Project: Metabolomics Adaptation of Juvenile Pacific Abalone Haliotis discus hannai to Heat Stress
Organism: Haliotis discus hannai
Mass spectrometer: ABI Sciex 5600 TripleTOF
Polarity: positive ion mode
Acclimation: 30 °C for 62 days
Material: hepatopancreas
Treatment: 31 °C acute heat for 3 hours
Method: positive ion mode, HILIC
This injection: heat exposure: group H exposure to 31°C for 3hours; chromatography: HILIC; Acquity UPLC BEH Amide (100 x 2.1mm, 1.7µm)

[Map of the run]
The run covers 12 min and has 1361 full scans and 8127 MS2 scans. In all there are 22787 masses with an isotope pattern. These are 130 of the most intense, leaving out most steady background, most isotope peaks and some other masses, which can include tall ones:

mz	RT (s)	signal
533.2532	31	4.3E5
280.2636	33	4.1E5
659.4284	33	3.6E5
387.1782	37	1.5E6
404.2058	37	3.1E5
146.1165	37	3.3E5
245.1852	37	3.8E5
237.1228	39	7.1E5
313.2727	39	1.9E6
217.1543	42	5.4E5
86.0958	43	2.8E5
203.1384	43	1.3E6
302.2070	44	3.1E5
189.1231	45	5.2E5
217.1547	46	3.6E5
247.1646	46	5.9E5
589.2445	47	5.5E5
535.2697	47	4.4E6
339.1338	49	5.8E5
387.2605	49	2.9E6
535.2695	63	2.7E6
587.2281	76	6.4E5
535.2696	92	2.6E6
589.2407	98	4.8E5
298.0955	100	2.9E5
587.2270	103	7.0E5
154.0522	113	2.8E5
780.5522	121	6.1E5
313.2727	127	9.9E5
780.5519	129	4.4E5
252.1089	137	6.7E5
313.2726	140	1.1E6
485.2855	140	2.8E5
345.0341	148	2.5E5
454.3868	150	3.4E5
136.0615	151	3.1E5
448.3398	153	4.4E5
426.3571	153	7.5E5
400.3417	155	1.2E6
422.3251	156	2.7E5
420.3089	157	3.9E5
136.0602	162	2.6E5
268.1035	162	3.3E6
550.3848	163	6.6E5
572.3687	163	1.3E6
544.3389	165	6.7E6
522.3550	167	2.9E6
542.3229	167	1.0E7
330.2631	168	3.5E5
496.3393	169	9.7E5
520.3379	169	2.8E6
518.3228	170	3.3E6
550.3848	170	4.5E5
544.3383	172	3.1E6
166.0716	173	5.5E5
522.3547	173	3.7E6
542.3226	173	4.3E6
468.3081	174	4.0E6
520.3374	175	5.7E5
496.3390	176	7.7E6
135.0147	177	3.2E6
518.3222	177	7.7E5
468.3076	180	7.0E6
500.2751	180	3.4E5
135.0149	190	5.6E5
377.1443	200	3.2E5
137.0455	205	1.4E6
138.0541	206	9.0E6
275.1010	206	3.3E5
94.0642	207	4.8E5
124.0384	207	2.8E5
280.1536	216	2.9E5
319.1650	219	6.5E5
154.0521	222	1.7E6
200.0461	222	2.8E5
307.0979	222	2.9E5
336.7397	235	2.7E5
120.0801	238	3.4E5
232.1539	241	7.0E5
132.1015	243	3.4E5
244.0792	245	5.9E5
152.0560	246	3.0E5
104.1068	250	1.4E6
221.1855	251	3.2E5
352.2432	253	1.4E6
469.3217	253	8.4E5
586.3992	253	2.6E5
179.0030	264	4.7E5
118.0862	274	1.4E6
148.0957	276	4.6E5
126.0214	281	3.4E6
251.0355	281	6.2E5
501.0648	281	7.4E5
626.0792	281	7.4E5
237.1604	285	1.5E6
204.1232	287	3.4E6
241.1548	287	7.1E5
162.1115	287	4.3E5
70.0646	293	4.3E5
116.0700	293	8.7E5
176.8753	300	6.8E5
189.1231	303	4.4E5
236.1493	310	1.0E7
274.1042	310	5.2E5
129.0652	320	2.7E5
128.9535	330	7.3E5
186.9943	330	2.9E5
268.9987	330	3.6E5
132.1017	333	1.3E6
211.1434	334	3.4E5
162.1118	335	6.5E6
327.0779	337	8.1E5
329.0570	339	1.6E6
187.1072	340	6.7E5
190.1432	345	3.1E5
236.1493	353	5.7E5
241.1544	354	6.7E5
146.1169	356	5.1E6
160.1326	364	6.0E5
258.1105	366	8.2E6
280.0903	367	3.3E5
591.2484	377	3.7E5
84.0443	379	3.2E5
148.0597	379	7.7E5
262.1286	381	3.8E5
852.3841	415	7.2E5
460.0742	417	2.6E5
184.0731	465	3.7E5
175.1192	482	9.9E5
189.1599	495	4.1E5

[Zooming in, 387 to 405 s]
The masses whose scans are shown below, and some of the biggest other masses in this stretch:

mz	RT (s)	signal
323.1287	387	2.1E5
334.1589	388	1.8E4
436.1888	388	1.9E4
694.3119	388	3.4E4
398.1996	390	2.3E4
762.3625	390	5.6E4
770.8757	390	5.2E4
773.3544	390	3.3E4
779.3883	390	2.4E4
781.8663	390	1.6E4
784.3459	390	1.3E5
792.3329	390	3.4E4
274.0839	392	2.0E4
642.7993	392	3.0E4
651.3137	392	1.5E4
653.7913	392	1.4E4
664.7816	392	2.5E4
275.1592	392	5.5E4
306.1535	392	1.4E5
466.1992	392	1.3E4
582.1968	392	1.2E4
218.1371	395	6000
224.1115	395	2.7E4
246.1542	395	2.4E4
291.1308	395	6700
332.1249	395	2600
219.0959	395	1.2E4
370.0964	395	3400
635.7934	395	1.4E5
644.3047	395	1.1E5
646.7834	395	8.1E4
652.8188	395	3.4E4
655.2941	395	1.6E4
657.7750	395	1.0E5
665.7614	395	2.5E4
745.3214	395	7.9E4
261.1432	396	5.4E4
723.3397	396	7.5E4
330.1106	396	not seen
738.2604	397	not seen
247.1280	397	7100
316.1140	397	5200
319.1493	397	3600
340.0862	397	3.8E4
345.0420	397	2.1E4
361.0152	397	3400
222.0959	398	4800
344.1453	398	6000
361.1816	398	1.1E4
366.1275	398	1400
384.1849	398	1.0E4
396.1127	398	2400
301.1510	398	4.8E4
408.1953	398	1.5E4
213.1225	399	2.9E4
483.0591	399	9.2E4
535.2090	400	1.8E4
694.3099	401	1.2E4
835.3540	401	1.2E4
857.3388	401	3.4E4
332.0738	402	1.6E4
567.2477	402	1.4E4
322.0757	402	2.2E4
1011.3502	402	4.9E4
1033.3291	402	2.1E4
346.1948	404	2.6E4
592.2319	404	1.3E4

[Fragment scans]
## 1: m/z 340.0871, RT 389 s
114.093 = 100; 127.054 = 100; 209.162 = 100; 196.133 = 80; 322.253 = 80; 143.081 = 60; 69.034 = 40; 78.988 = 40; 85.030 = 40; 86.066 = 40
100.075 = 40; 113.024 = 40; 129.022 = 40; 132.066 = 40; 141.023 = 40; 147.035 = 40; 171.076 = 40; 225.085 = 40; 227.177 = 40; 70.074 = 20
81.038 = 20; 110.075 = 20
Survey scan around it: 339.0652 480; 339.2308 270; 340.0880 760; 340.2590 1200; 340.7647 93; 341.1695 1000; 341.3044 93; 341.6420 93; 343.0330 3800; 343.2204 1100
Small ions: 132.066 C5H10NO3+, 114.093 C6H12NO+, 113.024 C5H5O3+, 85.030 C4H5O2+. No formula scored well. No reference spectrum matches. The spectrum may be mixed.

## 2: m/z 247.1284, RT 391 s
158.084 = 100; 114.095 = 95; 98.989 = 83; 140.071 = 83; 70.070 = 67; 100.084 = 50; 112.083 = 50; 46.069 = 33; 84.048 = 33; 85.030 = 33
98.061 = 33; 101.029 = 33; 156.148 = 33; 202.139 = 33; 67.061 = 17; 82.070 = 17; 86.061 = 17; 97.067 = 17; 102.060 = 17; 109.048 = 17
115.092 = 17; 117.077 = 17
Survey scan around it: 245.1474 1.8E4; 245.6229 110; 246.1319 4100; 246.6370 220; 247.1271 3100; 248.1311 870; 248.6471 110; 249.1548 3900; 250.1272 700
Small ions: 86.061 C4H8NO+, 85.030 C4H5O2+. No formula scored well. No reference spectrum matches.

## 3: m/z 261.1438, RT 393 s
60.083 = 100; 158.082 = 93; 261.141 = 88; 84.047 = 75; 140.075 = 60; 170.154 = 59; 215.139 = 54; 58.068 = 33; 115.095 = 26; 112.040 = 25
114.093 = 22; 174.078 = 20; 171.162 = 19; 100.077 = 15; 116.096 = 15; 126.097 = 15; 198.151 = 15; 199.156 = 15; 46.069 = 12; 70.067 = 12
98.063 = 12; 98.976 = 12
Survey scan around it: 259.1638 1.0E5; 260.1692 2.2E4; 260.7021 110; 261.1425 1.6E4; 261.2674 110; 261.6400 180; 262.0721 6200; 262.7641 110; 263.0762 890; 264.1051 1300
Small ions: 112.040 C5H6NO2+, 70.067 C4H8N+. No formula scored well. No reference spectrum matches.

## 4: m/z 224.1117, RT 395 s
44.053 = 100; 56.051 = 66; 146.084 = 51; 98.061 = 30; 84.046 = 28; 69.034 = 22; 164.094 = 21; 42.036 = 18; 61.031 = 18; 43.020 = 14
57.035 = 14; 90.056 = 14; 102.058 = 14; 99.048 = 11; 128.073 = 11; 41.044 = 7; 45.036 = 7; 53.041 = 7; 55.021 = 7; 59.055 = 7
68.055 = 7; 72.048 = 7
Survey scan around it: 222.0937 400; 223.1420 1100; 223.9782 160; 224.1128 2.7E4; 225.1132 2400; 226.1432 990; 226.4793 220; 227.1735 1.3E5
Ion C8H18NO6+, likely [M+H]+ of C8H17NO6; structure open.
Fragment ions: 56.051 = C3H6N+; 57.035 = C3H5O+; 69.034 = C4H5O+; 84.046 = C4H6NO+; 90.056 = C3H8NO2+; 98.061 = C5H8NO+; 128.073 = C6H10NO2+; 146.084 = C6H12NO3+; 164.094 = C6H14NO4+
Ranked candidates for C8H17NO6 [M+H]+: N-(1,3,4,5,6-pentahydroxyhexan-2-yl)acetamide, CC(=O)NC(CO)C(O)C(O)C(O)CO (38%); OCC(O)N1CC(O)C(O)C(O)C1CO (4%); other (58%)

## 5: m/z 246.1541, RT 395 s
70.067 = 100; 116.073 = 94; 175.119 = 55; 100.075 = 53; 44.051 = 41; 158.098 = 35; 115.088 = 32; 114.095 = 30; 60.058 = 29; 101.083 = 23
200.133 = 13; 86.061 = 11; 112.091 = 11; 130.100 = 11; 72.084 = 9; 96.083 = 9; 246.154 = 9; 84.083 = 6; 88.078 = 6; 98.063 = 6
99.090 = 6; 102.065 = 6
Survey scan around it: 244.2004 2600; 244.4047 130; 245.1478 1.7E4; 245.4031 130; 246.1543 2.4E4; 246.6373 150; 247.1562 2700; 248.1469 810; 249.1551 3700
Small ions: 116.073 C5H10NO2+, 96.083 C6H10N+, 88.078 C4H10NO+, 86.061 C4H8NO+, 70.067 C4H8N+. No formula scored well. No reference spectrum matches. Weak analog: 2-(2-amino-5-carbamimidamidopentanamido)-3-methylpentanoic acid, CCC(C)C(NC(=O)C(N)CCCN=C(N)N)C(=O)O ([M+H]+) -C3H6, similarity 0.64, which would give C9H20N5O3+.

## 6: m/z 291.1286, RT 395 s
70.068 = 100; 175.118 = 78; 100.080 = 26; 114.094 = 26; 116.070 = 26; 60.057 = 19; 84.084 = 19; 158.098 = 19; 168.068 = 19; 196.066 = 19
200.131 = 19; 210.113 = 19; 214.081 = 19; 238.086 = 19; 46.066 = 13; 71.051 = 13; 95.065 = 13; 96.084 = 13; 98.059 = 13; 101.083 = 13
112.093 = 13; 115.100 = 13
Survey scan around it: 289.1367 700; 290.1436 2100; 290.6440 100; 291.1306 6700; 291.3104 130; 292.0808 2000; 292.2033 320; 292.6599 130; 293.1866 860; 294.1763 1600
Mass differences fit C6H8O6 to 115.100. Small ions: 158.098 C11H12N+, 71.051 C4H7O+, 46.066 C2H8N+. No formula scored well. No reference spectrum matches.

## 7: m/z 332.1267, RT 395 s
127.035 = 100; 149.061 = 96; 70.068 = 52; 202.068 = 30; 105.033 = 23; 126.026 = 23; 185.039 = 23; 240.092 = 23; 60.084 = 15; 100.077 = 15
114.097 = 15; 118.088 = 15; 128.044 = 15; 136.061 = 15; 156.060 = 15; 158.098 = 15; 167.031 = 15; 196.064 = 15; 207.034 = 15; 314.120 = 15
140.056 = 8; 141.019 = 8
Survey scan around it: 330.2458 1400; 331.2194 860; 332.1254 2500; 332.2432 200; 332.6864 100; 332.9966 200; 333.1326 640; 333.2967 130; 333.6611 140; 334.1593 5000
Mass differences fit H2O to 314.120. Small ions: 158.098 C11H12N+, 118.088 C5H12NO2+. No formula scored well. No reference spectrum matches.

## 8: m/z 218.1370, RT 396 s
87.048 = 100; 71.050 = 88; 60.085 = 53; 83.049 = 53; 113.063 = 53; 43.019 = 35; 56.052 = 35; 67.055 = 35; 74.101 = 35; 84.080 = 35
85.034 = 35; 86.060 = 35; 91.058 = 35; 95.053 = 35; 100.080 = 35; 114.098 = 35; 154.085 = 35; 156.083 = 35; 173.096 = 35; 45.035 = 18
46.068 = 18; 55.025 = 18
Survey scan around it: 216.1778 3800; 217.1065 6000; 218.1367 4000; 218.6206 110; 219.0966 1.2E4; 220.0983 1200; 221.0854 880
Tentative composition C10H20NO4+. Some main peaks are unassigned, so the spectrum may be mixed.

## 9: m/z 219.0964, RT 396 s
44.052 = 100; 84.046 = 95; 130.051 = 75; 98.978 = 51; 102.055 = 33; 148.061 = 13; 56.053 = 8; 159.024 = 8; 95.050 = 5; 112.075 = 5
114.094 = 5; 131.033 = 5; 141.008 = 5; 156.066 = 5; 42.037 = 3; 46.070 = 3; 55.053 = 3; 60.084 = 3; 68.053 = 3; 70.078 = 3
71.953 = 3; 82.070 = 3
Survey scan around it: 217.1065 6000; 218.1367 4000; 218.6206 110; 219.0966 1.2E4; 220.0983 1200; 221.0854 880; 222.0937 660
Ion C8H15N2O5+, likely [M+H]+ of C8H14N2O5; structure open. Likely class: Carboxylic acids and derivatives.
Fragment ions: 84.046 = C4H6NO+; 95.050 = C6H7O+; 102.055 = C4H8NO2+; 114.094 = C6H12NO+; 130.051 = C5H8NO3+; 148.061 = C5H10NO4+; 156.066 = C7H10NO3+
Ranked candidates for C8H14N2O5 [M+H]+: Alanine glutamate, CC(N)C(=O)NC(CCC(=O)O)C(=O)O (43%); CC(NC(=O)CCC(N)C(=O)O)C(=O)O (5%); other (52%)

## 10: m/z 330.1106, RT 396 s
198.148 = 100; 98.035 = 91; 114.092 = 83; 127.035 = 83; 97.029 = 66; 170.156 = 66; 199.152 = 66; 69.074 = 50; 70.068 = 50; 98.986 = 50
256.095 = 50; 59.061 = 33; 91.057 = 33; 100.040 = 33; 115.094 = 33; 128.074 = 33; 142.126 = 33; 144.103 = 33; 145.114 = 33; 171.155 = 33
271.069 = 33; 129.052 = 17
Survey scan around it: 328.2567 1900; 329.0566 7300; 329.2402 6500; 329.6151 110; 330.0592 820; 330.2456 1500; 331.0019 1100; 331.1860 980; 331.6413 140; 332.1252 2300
Mass differences fit C8H13NO5 to 127.035. Small ions: 100.040 C4H6NO2+, 59.061 C2H7N2+. No formula scored well. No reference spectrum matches.

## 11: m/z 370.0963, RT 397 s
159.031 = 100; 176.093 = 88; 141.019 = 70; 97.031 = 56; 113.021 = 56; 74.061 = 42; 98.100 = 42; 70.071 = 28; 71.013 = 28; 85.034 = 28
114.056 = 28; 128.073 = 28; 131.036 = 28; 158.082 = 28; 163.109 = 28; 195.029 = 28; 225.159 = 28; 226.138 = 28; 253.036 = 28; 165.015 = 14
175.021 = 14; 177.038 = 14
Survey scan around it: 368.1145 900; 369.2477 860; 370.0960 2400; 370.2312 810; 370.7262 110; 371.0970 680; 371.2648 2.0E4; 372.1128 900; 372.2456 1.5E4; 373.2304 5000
Small ions: 114.056 C5H8NO2+, 74.061 C3H8NO+, 71.013 C3H3O2+. No formula scored well. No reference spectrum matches.

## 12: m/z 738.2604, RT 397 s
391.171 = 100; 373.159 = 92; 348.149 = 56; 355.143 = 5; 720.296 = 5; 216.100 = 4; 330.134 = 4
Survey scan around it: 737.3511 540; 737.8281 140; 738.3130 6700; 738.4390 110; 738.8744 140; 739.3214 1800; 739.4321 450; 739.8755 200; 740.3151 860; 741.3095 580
Ranked ion formulas (unconfirmed): C27H48NO22+, score 0.27; C34H44NO17+, score 0.22. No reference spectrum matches.

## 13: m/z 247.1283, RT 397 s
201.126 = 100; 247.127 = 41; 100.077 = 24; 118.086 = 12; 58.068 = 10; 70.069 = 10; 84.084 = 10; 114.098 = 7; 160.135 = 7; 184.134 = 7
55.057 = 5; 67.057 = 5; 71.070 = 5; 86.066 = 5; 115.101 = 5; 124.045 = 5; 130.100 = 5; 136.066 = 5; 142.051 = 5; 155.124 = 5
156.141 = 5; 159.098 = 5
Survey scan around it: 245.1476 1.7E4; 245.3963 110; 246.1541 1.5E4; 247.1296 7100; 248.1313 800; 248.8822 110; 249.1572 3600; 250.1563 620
Mass differences fit CH2O2 to 201.126, C5H7NO3 to 118.086. Ranked ion formulas (unconfirmed): C10H19N2O5+, score 0.80. If right, neutral C10H18N2O5, [M+H]+. Assuming C10H19N2O5+: fragment formulas: 201.126 C9H17N2O3+, 160.135 C8H18NO2+, 156.141 C9H18NO+, 142.051 C6H8NO3+, 118.086 C5H12NO2+, 100.077 C5H10NO+. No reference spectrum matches.

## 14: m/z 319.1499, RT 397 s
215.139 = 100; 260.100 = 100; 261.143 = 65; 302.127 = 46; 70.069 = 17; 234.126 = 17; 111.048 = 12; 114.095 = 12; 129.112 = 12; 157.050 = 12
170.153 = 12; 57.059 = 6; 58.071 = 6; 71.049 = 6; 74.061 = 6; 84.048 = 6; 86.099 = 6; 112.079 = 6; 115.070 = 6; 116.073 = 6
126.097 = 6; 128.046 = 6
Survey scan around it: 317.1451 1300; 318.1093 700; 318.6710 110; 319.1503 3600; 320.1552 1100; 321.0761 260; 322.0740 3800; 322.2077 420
Mass differences fit NH3 to 302.127. Small ions: 116.073 C5H10NO2+, 86.099 C5H12N+, 74.061 C3H8NO+. No formula scored well. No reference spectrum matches.

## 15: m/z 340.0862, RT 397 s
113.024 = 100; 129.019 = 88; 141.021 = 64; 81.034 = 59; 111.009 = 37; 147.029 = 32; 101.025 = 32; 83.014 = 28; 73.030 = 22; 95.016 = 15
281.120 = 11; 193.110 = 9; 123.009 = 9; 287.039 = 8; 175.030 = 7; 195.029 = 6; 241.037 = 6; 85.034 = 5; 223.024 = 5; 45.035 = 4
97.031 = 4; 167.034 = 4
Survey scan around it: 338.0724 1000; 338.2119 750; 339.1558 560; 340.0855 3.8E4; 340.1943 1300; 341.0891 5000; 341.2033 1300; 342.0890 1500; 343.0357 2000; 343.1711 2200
Small ions: 113.024 C5H5O3+, 111.009 C5H3O3+, 83.014 C4H3O2+, 73.030 C3H5O2+. No formula scored well. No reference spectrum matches.

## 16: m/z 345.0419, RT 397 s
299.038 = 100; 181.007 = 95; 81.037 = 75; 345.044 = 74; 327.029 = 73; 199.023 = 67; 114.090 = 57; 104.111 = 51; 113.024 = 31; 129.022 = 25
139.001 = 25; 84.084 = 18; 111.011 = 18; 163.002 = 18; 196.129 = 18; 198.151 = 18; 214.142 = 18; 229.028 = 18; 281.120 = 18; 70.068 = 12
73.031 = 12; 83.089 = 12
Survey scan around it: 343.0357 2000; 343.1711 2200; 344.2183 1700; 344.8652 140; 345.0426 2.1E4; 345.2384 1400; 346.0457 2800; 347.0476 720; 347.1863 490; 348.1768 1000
Small ions: 113.024 C5H5O3+. Ranked ion formulas (unconfirmed): C12H8F3N4O5+, score 0.19. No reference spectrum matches.

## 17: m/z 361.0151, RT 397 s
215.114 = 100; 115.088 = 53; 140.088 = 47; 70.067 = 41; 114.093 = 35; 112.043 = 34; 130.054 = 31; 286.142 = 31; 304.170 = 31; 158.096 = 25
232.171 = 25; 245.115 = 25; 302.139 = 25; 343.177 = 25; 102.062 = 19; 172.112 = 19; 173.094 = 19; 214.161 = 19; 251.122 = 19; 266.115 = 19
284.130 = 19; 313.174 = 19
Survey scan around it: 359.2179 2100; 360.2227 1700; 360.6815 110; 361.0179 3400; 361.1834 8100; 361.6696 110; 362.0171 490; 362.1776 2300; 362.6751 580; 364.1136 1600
Small ions: 115.088 C5H11N2O+, 114.093 C6H12NO+, 70.067 C4H8N+. No formula scored well. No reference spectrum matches. The spectrum may be mixed.

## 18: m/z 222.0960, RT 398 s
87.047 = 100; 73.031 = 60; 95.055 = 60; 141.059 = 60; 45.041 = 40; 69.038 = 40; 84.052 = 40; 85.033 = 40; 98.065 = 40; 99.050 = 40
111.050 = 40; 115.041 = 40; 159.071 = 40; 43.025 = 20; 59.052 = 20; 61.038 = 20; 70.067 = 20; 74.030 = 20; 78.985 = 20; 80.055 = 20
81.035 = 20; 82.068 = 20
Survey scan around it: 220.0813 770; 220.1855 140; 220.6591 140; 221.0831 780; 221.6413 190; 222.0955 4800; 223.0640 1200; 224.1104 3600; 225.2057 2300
Small ions: 81.035 C5H5O+, 70.067 C4H8N+. No formula scored well. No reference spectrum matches.

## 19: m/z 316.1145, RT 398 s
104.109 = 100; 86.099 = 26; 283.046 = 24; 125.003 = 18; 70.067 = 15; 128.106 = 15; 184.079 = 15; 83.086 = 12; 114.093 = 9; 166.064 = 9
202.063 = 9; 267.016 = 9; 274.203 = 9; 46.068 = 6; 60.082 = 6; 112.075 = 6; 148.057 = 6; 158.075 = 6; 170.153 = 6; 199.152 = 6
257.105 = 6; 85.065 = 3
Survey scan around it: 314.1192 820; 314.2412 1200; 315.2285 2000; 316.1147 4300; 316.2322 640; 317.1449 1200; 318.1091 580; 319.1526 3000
Small ions: 114.093 C6H12NO+, 104.109 C5H14NO+, 86.099 C5H12N+, 83.086 C6H11+, 70.067 C4H8N+, 60.082 C3H10N+. No formula scored well. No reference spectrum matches.

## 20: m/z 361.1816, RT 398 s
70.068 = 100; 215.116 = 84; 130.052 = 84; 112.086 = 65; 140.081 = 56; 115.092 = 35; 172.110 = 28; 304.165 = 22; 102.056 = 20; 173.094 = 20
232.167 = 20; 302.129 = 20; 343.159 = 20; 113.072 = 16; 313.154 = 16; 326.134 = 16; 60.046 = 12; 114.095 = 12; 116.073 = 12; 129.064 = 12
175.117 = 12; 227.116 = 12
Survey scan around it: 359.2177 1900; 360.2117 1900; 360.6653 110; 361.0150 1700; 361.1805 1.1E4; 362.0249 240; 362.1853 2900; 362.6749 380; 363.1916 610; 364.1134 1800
Tentative composition C13H25N6O6+. The call may need more than this one scan.
Fragment ions: 60.046 = C2H6NO+; 102.056 = C4H8NO2+; 112.086 = C5H10N3+; 113.072 = C5H9N2O+; 116.073 = C5H10NO2+; 130.052 = C5H8NO3+; 172.110 = C7H14N3O2+; 173.094 = C7H13N2O3+; 215.116 = C8H15N4O3+; 227.116 = C9H15N4O3+; 232.167 = C10H22N3O3+; 304.165 = C11H22N5O5+

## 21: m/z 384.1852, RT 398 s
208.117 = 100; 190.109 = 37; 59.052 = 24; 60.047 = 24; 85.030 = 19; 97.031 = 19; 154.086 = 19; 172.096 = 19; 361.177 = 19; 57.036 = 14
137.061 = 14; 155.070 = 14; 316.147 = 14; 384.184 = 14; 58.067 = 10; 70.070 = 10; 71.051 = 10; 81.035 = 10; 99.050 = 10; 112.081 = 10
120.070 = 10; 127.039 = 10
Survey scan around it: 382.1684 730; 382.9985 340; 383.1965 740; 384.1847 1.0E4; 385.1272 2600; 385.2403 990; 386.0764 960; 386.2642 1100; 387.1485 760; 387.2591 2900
Tentative composition C15H30NO10+.

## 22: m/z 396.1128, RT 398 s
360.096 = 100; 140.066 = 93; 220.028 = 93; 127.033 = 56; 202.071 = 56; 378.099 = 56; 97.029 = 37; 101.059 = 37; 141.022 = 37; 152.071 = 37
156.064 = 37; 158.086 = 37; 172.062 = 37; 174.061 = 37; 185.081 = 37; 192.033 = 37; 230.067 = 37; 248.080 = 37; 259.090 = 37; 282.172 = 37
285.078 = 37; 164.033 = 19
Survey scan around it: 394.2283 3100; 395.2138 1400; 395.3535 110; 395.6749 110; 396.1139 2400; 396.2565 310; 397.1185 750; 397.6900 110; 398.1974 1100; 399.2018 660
Mass differences fit 2 H2O to 360.096. Ranked ion formulas (unconfirmed): C13H23N3O9P+, score 0.19. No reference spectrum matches.

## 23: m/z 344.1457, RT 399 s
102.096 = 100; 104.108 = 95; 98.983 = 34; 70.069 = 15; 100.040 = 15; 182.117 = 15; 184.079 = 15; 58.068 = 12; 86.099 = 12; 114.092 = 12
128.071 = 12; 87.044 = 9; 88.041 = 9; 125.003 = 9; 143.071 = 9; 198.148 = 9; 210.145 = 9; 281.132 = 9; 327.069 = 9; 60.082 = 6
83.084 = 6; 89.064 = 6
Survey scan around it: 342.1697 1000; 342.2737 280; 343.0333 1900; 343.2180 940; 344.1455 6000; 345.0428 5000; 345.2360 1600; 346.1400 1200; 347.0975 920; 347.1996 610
Small ions: 104.108 C5H14NO+, 100.040 C4H6NO2+, 88.041 C3H6NO2+, 87.044 C4H7O2+, 60.082 C3H10N+. No formula scored well. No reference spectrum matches.

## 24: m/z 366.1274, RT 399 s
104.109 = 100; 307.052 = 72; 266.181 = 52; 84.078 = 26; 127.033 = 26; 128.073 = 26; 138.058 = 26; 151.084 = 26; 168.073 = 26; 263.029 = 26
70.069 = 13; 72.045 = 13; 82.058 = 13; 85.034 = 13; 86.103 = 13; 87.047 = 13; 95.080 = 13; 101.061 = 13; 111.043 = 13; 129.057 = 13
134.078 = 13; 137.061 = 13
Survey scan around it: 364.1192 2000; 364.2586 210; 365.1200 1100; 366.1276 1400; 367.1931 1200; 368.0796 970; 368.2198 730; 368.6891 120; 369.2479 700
Small ions: 104.109 C5H14NO+, 72.045 C3H6NO+. No formula scored well. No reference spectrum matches.

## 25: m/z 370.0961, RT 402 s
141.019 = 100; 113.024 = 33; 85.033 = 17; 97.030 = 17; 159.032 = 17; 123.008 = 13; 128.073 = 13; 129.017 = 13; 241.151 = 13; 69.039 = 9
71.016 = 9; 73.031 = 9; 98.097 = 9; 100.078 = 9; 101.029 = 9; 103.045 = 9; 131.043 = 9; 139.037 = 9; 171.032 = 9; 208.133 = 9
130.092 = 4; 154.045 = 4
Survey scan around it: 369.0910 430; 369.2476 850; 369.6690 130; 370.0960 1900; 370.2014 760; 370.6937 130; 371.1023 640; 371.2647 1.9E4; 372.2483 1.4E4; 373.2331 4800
Small ions: 113.024 C5H5O3+, 98.097 C6H12N+. No formula scored well. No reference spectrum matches.

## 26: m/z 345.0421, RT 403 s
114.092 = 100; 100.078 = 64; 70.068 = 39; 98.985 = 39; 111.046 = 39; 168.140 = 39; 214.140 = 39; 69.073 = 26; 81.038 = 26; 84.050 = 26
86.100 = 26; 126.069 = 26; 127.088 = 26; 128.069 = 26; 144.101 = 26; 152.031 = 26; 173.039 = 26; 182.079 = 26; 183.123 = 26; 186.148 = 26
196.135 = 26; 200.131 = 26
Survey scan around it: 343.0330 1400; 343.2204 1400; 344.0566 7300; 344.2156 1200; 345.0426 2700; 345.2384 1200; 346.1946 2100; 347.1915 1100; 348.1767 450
Small ions: 111.046 C6H7O2+. No formula scored well. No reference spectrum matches.

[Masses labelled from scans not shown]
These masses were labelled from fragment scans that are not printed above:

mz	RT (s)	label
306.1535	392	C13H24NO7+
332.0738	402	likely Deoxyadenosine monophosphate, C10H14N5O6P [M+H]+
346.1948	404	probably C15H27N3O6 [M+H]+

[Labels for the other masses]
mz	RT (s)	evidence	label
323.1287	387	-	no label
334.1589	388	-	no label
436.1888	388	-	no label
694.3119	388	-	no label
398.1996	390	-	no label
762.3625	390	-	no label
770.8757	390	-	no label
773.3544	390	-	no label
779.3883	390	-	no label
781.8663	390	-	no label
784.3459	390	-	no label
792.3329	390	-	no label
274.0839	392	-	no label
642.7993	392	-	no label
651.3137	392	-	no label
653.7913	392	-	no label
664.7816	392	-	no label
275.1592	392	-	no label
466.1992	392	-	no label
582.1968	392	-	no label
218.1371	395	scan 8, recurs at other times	tentatively C10H20NO4+ (the spectrum may be mixed) (perhaps background, or a peak's tail)
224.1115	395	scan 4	probably C8H17NO6 [M+H]+
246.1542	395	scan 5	no label
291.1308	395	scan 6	no label
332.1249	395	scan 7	no label
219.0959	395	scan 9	probably C8H14N2O5 [M+H]+
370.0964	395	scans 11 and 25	no label
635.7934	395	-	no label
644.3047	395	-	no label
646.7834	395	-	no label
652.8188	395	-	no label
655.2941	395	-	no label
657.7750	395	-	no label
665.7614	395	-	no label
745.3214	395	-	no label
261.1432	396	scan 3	no label
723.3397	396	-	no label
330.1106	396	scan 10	no label
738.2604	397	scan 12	no label
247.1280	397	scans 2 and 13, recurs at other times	no label (perhaps background, or a peak's tail)
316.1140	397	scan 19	no label
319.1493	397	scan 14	no label
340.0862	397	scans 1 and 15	no label
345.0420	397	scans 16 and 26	no label
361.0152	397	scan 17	no label
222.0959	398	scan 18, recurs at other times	no label (perhaps background, or a peak's tail)
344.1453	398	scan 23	no label
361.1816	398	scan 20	tentatively C13H25N6O6+
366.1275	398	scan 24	no label
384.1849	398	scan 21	tentatively C15H30NO10+
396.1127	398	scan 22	no label
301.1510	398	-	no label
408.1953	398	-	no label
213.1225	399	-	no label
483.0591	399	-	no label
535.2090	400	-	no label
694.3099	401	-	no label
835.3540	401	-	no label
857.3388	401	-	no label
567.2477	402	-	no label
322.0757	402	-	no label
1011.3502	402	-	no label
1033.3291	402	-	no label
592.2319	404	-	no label